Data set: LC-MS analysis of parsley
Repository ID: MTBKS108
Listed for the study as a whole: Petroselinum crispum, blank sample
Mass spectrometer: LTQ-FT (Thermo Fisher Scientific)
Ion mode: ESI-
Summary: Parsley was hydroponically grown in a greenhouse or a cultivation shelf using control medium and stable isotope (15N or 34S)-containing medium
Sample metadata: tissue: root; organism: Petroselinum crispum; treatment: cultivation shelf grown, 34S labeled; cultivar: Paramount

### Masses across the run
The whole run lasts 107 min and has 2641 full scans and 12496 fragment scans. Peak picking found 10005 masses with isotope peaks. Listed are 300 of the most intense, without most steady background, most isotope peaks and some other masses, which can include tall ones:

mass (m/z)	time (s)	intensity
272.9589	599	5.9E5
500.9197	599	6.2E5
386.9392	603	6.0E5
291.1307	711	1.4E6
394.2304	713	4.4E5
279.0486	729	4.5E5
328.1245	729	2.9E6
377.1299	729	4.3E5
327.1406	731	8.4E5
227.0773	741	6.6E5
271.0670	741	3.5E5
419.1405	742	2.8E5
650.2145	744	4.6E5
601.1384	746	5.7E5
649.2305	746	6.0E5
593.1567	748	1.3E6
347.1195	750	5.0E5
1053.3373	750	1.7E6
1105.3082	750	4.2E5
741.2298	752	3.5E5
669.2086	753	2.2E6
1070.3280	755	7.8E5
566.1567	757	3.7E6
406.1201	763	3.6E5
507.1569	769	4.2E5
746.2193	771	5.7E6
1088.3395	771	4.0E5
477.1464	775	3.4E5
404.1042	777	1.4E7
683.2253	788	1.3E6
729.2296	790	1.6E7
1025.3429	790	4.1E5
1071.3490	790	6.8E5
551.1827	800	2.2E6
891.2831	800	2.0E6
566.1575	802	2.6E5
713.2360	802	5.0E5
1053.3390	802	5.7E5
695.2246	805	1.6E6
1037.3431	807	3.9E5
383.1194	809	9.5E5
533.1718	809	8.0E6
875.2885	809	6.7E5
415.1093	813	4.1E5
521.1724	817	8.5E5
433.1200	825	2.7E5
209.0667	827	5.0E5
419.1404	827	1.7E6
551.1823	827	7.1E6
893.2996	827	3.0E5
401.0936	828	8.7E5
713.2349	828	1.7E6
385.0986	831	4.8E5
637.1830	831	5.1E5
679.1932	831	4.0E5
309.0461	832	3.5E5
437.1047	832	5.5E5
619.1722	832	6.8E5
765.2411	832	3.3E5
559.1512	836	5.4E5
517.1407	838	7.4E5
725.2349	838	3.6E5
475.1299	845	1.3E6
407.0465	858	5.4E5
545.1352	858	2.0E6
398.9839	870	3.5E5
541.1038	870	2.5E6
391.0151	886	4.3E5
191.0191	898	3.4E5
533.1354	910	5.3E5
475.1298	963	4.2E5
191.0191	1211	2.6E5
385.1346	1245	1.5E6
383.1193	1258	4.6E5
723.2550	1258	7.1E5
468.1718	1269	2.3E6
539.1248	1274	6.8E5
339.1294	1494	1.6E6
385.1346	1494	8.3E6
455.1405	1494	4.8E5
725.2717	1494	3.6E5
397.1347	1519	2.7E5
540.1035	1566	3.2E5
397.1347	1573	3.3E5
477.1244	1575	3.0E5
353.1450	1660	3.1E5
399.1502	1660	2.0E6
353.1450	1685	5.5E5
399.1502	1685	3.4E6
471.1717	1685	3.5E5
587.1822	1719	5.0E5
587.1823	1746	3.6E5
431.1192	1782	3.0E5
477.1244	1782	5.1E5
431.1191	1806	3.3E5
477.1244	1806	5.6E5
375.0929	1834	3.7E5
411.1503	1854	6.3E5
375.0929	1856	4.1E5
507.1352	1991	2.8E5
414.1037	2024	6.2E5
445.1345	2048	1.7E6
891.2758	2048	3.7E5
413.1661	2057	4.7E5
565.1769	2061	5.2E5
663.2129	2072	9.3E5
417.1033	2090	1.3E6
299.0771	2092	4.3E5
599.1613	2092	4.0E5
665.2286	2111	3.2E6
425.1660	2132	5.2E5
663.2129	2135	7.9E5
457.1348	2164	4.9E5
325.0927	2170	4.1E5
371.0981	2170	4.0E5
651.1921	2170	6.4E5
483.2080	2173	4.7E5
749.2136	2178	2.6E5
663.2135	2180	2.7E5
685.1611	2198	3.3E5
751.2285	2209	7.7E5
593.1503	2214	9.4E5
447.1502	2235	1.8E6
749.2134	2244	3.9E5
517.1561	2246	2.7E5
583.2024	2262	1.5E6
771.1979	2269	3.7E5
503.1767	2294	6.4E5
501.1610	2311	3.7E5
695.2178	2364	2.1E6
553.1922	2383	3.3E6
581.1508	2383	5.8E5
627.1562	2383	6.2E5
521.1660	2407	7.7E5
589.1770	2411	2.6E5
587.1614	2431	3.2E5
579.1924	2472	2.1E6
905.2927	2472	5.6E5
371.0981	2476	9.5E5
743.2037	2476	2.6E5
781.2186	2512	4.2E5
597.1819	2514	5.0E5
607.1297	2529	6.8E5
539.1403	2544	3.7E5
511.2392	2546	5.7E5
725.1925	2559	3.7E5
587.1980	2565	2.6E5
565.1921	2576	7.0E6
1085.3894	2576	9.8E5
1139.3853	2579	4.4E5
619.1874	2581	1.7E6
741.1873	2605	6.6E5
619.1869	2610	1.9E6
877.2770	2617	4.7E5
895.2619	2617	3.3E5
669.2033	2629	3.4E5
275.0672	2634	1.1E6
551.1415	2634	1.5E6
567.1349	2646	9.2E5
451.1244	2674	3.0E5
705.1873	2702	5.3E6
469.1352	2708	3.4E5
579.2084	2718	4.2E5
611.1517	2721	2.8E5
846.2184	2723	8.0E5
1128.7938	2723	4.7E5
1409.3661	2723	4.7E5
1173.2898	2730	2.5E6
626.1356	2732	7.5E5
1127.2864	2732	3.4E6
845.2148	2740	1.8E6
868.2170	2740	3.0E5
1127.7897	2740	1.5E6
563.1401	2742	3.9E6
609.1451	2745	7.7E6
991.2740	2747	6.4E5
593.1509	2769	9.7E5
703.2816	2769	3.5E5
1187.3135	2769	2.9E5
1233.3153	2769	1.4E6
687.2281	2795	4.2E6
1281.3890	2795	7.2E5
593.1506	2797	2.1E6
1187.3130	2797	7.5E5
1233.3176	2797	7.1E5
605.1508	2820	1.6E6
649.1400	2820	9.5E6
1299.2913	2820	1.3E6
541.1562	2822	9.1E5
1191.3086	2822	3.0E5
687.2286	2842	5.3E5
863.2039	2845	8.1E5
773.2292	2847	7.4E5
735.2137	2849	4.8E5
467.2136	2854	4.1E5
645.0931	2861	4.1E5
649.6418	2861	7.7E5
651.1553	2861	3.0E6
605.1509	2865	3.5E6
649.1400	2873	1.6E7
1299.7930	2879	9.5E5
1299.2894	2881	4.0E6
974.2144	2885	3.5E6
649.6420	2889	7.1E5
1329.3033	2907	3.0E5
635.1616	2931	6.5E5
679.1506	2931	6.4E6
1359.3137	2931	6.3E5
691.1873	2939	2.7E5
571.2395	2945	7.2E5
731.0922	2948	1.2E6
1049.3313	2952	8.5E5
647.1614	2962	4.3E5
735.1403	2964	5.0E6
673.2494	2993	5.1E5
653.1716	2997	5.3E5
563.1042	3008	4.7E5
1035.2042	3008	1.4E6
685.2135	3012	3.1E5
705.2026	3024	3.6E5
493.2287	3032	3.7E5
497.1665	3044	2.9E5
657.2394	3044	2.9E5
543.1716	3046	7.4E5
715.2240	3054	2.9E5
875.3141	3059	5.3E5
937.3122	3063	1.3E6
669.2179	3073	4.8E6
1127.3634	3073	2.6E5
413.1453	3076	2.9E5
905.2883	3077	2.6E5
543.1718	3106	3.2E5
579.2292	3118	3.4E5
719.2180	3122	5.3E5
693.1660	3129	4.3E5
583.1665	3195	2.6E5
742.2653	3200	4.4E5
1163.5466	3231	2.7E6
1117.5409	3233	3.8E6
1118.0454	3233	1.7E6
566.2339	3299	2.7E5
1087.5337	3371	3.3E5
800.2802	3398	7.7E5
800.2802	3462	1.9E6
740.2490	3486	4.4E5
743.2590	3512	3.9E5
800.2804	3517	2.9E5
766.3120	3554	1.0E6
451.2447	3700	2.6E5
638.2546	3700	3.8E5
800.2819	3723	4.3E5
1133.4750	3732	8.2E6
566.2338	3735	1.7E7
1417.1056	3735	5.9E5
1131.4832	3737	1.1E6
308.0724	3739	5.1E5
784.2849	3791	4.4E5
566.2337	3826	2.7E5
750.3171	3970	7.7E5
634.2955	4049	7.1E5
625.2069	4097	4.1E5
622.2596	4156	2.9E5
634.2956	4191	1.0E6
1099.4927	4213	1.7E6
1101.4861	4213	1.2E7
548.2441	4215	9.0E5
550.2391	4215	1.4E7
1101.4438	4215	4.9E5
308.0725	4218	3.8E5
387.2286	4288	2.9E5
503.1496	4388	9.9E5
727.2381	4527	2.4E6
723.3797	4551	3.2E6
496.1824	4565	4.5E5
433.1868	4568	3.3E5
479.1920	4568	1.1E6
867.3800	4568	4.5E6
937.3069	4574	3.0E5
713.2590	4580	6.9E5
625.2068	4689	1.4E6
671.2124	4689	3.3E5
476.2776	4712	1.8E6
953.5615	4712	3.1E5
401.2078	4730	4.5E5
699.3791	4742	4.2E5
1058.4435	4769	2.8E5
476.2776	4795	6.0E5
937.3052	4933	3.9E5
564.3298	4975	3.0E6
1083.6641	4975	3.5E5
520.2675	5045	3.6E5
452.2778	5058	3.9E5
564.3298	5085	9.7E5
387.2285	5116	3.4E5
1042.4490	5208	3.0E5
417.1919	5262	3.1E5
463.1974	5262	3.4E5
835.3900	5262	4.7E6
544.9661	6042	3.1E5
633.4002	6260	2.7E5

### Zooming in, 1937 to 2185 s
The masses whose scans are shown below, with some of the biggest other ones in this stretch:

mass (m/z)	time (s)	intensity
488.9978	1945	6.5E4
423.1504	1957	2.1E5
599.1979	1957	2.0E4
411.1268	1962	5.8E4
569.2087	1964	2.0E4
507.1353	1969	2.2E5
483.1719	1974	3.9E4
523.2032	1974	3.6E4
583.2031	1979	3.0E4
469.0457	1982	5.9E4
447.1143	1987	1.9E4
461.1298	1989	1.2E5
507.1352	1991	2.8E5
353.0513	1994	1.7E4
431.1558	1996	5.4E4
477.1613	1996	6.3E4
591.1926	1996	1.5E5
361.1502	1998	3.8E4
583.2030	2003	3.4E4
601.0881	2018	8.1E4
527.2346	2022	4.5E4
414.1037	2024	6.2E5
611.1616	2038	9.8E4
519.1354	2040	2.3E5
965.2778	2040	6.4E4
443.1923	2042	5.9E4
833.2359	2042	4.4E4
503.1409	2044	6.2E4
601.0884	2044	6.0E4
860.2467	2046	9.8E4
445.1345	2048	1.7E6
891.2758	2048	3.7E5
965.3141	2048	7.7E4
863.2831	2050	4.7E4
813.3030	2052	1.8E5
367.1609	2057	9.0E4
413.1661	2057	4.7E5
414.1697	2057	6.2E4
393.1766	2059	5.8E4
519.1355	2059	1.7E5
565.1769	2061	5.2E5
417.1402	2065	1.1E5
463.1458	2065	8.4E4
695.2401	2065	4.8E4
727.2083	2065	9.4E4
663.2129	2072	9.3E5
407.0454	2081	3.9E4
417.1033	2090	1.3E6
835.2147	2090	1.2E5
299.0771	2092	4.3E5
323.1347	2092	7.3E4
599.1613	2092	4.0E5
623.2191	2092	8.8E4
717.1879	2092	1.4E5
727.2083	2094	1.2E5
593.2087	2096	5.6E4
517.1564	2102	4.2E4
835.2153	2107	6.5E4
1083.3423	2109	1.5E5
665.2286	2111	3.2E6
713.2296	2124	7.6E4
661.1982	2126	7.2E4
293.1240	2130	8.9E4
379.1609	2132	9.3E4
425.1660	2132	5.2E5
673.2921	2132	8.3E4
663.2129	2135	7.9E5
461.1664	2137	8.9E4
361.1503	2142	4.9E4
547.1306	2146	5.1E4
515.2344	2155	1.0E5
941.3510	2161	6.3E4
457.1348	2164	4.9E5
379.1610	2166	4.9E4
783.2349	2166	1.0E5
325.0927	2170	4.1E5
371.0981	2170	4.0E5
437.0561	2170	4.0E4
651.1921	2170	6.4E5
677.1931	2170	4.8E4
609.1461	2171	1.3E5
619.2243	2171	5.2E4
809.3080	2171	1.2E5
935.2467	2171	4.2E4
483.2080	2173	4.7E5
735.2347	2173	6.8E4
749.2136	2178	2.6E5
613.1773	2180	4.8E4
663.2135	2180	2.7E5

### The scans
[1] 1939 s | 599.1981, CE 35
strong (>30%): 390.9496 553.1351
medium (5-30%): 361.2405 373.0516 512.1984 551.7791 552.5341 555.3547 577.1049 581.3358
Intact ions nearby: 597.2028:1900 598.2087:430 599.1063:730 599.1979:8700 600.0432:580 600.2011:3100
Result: Ion formula probably C27H35O15-. This scan alone may not settle the call. Some main peaks are unassigned, so the spectrum may be mixed.

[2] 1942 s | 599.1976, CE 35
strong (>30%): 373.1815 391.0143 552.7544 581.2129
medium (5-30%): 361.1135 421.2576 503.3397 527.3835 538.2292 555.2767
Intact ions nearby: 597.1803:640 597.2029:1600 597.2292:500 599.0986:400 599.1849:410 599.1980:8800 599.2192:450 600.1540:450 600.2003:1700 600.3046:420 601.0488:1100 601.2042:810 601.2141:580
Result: Ion formula probably C27H35O15-. Some main peaks are unassigned, so the spectrum may be mixed.

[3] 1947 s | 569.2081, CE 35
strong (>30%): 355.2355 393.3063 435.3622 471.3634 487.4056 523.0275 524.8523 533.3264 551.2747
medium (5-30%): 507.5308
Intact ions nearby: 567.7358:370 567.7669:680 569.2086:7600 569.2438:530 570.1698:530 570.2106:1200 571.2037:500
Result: Ion formula probably C23H37O16-. Another ion of the same compound would help confirm this. Some main peaks are unassigned, so the spectrum may be mixed.

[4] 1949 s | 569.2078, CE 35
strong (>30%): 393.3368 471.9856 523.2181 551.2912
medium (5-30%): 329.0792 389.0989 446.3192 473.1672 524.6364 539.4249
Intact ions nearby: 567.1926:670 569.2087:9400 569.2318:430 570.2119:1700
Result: Ion formula probably C23H37O16-. Another ion of the same compound would help confirm this. Some main peaks are unassigned, so the spectrum may be mixed.

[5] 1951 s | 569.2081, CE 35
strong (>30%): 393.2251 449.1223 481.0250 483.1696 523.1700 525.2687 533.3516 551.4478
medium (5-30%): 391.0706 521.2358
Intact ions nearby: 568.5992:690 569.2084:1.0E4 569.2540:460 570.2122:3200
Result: Ion formula probably C23H37O16-. Another ion of the same compound would help confirm this. Some main peaks are unassigned, so the spectrum may be mixed.

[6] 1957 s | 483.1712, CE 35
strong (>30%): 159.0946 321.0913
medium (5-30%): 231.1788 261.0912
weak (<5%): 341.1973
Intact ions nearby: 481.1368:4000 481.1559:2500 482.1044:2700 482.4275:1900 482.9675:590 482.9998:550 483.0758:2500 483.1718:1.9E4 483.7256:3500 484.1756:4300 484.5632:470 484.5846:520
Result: Ranked ion formulas (unconfirmed): C22H32N2O6PS-, score 0.16.

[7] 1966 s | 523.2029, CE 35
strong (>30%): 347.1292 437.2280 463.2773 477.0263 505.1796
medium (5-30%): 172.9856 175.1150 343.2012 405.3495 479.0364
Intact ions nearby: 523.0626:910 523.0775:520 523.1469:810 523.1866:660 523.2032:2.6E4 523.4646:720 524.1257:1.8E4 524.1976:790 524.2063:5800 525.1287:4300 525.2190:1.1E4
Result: Ion formula C22H35O14-; adduct and structure open. This scan alone may not settle the call. Some main peaks are unassigned, so the spectrum may be mixed.

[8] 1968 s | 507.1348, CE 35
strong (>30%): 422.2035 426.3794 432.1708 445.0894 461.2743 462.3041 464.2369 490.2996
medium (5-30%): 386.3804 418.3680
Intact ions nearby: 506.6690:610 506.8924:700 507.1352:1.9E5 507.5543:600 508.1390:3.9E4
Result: Ion formula probably C20H27O15-. Some main peaks are unassigned, so the spectrum may be mixed.

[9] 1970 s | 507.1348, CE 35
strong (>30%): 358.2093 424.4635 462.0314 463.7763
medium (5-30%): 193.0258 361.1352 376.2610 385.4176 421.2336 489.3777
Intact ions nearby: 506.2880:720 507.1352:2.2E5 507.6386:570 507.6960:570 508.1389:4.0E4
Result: Ion formula probably C20H27O15-. Some main peaks are unassigned, so the spectrum may be mixed.

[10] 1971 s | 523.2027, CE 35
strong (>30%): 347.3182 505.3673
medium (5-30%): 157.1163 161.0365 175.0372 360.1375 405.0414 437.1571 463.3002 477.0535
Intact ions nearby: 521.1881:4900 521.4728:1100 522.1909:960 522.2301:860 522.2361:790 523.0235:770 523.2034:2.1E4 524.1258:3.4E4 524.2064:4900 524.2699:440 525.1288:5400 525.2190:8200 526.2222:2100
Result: Ion formula C22H35O14-; adduct and structure open. This scan alone may not settle the call. Some main peaks are unassigned, so the spectrum may be mixed.

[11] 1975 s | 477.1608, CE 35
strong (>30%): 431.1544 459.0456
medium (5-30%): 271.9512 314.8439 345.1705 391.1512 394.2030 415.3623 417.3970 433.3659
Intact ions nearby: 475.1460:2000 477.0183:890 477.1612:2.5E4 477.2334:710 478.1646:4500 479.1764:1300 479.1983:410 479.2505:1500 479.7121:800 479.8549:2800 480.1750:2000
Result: Ion formula probably C20H29O13-.
Annotated peaks:
431.1544 = C19H27O11- (loss of CH2O2)

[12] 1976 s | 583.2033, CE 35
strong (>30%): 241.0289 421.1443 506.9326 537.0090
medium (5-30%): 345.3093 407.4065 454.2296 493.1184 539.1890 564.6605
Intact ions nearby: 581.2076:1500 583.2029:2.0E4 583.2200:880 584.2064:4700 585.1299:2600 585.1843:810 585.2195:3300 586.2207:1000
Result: Ion formula probably C27H35O14-. Some main peaks are unassigned, so the spectrum may be mixed.

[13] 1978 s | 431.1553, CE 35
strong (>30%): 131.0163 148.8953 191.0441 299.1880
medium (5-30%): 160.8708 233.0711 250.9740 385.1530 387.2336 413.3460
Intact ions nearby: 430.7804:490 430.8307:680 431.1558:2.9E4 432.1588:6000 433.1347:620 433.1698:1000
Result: Elutes with scan 11, whose fragments include this mass, so it may be a piece broken off in the ion source. Going by this scan only: Ion formula probably C19H27O11-. Some main peaks are unassigned, so the spectrum may be mixed.

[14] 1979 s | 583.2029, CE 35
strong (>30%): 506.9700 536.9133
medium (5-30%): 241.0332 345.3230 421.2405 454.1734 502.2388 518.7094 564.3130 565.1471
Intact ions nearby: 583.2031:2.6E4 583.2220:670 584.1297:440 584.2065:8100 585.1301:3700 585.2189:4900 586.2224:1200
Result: Ion formula probably C27H35O14-. Some main peaks are unassigned, so the spectrum may be mixed.

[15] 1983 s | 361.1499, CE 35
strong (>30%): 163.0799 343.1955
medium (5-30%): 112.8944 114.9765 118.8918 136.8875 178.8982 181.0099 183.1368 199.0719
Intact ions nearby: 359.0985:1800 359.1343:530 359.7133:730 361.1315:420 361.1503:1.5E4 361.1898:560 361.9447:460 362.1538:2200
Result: Ion formula probably C16H25O9-. Some main peaks are unassigned, so the spectrum may be mixed.

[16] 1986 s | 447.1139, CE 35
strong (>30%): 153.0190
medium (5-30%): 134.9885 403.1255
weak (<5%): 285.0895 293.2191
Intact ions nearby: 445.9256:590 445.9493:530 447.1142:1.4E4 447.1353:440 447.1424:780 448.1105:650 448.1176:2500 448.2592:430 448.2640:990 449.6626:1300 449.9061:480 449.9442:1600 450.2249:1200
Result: Ion formula probably C18H23O13-.
Annotated peaks:
153.0190 = C7H5O4-
403.1255 = C17H23O11- (loss of CO2)
Candidates for C18H24O13 [M-H]-, with the chance of each:
O=C(O)c1ccc(OC2OC(COC3OCC(O)C(O)C3O)C(O)C(O)C2O)c(O)c1 0.14
O=C(OC1OC(COC2OCC(O)(CO)C2O)C(O)C(O)C1O)c1ccc(O)c(O)c1 0.05
not listed 0.81

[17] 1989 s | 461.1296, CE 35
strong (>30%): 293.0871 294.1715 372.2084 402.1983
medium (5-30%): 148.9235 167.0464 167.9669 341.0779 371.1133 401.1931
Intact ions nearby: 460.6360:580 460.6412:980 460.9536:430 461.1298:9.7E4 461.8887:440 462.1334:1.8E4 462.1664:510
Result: Ion formula probably C19H25O13-. Some main peaks are unassigned, so the spectrum may be mixed.

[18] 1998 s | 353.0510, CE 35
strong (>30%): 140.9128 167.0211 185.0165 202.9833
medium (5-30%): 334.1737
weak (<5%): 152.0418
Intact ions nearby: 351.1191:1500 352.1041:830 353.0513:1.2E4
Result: Ranked ion formulas (unconfirmed): C9H14N4O9P-, score 0.09.

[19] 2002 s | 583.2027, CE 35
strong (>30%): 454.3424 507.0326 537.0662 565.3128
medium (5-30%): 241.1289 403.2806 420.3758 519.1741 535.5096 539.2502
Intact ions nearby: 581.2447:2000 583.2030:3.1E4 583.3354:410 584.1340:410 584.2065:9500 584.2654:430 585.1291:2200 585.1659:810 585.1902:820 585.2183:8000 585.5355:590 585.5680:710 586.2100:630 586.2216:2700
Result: Ion formula probably C27H35O14-. Some main peaks are unassigned, so the spectrum may be mixed.

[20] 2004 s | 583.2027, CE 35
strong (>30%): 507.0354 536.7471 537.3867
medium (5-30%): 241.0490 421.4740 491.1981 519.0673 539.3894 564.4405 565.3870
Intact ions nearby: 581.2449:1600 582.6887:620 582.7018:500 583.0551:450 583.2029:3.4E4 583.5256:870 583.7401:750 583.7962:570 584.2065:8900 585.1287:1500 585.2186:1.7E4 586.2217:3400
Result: Ion formula probably C27H35O14-. Some main peaks are unassigned, so the spectrum may be mixed.

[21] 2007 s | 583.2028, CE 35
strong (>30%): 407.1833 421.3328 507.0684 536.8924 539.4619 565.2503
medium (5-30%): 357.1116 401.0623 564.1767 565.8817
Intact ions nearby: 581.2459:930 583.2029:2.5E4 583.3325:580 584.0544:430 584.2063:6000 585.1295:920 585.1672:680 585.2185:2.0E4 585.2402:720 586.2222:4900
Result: Ion formula probably C27H35O14-. Some main peaks are unassigned, so the spectrum may be mixed.

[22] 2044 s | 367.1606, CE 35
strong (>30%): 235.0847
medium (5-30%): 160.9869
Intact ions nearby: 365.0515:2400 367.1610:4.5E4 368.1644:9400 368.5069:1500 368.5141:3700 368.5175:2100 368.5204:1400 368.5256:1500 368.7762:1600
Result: Ion formula probably C15H27O10-. This scan alone may not settle the call. Some main peaks are unassigned, so the spectrum may be mixed.

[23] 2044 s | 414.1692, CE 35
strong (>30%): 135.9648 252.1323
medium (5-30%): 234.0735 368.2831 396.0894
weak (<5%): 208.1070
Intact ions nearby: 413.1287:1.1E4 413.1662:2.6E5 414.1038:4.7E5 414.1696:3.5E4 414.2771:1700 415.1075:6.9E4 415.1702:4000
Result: Ion formula probably C16H29O12-. What was isolated is the M+1 isotope of that ion. The spectrum may be mixed.

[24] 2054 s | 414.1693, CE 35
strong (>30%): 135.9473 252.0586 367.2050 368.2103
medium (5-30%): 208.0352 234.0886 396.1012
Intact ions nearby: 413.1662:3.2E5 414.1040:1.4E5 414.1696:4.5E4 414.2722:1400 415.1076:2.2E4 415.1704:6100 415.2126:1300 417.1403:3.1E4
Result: Ion formula probably C16H29O12-. What was isolated is the M+1 isotope of that ion. The spectrum may be mixed.

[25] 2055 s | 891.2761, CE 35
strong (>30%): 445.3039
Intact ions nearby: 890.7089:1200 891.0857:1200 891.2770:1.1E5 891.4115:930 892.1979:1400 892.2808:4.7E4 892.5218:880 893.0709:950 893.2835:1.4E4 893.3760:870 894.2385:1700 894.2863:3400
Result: Ion formula probably C38H51O24-. This scan alone may not settle the call. Some main peaks are unassigned, so the spectrum may be mixed.

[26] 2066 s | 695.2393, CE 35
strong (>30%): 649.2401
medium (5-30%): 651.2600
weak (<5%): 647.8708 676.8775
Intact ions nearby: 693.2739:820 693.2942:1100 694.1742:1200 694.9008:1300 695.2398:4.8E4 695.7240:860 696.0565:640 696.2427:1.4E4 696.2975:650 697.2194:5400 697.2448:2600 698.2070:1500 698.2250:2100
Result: Ranked ion formulas (unconfirmed): C23H44N4O18P-, score 0.51.

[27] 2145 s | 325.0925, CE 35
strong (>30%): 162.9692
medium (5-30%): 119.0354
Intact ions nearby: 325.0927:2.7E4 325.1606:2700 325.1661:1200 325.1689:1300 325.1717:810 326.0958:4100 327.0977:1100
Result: Ion formula probably C15H17O8-. This scan alone may not settle the call. Some main peaks are unassigned, so the spectrum may be mixed.

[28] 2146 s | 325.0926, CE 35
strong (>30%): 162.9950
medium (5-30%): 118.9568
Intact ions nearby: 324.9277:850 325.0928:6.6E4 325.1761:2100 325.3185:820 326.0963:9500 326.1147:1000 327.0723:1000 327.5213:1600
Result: Ion formula probably C15H17O8-. This scan alone may not settle the call. Some main peaks are unassigned, so the spectrum may be mixed.

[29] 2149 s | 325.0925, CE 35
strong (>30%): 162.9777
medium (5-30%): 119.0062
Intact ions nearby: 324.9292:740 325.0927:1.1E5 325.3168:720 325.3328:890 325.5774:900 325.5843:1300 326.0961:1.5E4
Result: Ion formula probably C15H17O8-. This scan alone may not settle the call. Some main peaks are unassigned, so the spectrum may be mixed.

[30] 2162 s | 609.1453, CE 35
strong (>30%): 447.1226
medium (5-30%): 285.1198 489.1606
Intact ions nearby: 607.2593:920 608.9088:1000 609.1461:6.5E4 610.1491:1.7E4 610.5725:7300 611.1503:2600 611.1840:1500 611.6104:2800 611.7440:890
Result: Ion formula C27H29O16-; adduct and structure open. This scan alone may not settle the call. Some main peaks are unassigned, so the spectrum may be mixed.

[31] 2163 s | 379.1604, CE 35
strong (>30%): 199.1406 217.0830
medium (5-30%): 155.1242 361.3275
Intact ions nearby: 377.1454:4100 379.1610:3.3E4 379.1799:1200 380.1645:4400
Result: Ion formula probably C16H27O10-. Another ion of the same compound would help confirm this. Some main peaks are unassigned, so the spectrum may be mixed.

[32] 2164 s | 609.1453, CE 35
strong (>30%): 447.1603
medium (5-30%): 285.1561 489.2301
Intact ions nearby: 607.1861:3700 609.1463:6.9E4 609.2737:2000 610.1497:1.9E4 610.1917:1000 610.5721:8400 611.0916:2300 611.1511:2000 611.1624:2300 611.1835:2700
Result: Ion formula C27H29O16-; adduct and structure open. This scan alone may not settle the call. Some main peaks are unassigned, so the spectrum may be mixed.

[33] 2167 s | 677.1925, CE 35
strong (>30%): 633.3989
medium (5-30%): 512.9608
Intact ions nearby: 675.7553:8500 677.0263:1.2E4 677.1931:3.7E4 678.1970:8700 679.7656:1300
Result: Ion formula probably C28H37O19-. Some main peaks are unassigned, so the spectrum may be mixed.

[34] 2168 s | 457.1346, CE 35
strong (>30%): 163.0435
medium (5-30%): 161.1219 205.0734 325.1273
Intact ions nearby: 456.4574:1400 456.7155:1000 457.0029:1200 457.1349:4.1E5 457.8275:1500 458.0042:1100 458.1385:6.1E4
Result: Ranked ion formulas (unconfirmed): C14H26N4O11P-, score 0.30.

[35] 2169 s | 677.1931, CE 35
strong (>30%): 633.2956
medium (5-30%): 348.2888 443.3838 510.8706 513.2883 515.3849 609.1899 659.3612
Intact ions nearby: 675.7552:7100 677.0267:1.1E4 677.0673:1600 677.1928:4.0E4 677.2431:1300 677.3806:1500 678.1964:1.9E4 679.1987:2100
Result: Ion formula probably C28H37O19-. This scan alone may not settle the call. Some main peaks are unassigned, so the spectrum may be mixed.

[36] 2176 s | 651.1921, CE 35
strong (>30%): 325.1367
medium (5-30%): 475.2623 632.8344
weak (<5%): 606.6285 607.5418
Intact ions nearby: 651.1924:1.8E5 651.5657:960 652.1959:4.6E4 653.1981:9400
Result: This mass peaks at the same time as that of scan 27, and together they fit one molecule, C15H18O8, as [M-H]- there and [2M-H]- here. That would make the ion C30H35O16-.

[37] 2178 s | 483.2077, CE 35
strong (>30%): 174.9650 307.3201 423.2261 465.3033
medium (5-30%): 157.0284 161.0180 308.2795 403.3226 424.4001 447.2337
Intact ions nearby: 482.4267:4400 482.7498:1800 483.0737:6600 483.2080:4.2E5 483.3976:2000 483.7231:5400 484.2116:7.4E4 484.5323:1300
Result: Ion formula probably C20H35O13-. This scan alone may not settle the call. Some main peaks are unassigned, so the spectrum may be mixed.

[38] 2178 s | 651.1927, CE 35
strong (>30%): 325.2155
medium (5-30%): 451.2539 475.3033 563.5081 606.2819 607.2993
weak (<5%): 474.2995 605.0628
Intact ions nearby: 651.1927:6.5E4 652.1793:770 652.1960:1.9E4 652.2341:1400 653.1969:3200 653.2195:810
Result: This mass peaks at the same time as that of scan 27, and the two masses fit one molecule, C15H18O8, as [M-H]- there and [2M-H]- here. That would make the ion C30H35O16-.

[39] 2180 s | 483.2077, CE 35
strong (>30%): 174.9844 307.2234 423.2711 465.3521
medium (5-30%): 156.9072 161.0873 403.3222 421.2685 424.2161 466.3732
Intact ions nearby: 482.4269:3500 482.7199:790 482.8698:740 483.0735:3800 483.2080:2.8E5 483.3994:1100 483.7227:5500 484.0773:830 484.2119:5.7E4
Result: Ion formula probably C20H35O13-. This scan alone may not settle the call. Some main peaks are unassigned, so the spectrum may be mixed.

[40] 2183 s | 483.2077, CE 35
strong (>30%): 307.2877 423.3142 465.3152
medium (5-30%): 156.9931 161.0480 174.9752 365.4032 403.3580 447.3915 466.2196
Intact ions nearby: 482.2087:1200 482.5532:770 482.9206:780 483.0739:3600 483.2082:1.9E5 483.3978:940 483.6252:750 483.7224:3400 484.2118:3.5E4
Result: Ion formula probably C20H35O13-. This scan alone may not settle the call. Some main peaks are unassigned, so the spectrum may be mixed.

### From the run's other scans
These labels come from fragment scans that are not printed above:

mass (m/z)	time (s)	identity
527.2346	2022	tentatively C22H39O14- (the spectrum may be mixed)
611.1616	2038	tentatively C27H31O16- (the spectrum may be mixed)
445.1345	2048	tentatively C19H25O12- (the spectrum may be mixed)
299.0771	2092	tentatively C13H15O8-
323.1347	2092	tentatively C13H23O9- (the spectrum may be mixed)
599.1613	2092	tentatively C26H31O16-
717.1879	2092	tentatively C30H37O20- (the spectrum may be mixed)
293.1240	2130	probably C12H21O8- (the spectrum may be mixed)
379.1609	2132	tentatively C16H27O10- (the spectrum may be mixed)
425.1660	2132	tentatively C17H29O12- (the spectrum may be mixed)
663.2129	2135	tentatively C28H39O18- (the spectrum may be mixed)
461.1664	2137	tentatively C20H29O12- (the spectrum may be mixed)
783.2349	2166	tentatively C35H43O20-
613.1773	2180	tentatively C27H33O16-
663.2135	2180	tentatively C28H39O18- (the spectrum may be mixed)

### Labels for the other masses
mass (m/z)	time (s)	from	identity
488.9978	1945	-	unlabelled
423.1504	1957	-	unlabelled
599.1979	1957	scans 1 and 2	tentatively C27H35O15- (the spectrum may be mixed)
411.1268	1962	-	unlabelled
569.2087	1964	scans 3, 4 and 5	tentatively C23H37O16- (the spectrum may be mixed)
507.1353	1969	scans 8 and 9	tentatively C20H27O15- (the spectrum may be mixed)
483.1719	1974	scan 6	unlabelled
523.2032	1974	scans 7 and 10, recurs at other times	probably C22H35O14- (the spectrum may be mixed) (perhaps background, or a peak's tail)
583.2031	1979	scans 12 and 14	tentatively C27H35O14- (the spectrum may be mixed)
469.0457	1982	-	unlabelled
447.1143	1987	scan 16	tentatively C18H23O13-
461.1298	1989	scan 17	tentatively C19H25O13- (the spectrum may be mixed)
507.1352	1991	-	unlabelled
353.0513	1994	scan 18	unlabelled
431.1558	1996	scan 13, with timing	C19H27O11-, probably an in-source fragment of the molecule that gives 477.1613 (tentatively C20H29O13-)
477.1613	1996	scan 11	tentatively C20H29O13-
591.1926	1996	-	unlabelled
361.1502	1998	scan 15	tentatively C16H25O9- (the spectrum may be mixed)
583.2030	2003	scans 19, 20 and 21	tentatively C27H35O14- (the spectrum may be mixed)
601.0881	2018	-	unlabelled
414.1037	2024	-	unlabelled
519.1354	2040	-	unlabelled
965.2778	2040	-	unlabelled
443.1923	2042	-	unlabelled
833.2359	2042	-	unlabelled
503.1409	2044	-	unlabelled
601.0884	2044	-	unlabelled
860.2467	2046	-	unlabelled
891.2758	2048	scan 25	tentatively C38H51O24- (the spectrum may be mixed)
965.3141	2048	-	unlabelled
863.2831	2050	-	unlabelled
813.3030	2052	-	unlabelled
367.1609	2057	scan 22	tentatively C15H27O10- (the spectrum may be mixed)
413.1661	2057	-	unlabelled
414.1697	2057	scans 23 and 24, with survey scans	probably an isotope peak of 413.1661
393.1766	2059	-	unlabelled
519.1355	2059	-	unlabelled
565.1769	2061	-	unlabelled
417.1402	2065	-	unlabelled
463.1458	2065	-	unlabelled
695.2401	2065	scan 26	unlabelled
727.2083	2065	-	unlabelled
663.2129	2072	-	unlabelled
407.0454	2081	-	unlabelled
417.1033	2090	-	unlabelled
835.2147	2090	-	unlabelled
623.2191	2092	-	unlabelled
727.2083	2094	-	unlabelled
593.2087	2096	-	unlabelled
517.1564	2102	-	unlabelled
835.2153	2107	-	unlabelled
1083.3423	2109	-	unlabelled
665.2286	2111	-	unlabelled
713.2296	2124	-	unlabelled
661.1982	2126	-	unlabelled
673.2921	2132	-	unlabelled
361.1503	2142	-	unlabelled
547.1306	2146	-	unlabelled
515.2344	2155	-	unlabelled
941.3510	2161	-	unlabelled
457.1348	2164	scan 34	unlabelled
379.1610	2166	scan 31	tentatively C16H27O10- (the spectrum may be mixed)
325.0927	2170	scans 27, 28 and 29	tentatively C15H17O8- (the spectrum may be mixed), which with 371.0981 and 651.1921 fits [M-H]- of C15H18O8
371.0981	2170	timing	probably [M+HCOO]- of the molecule that gives 325.0927 (tentatively C15H18O8)
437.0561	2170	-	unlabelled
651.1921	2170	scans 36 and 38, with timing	probably [2M-H]- of the molecule that gives 325.0927 (tentatively C15H18O8)
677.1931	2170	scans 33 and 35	tentatively C28H37O19- (the spectrum may be mixed)
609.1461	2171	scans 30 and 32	probably C27H29O16- (the spectrum may be mixed)
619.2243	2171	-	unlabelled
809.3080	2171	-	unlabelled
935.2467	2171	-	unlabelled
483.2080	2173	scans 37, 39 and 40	tentatively C20H35O13- (the spectrum may be mixed)
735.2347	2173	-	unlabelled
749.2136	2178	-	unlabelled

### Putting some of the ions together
- At 2170 s, 3 masses probably come from one molecule, C15H18O8: 325.0927 [M-H]-, 371.0981 [M+HCOO]- and 651.1921 [2M-H]-.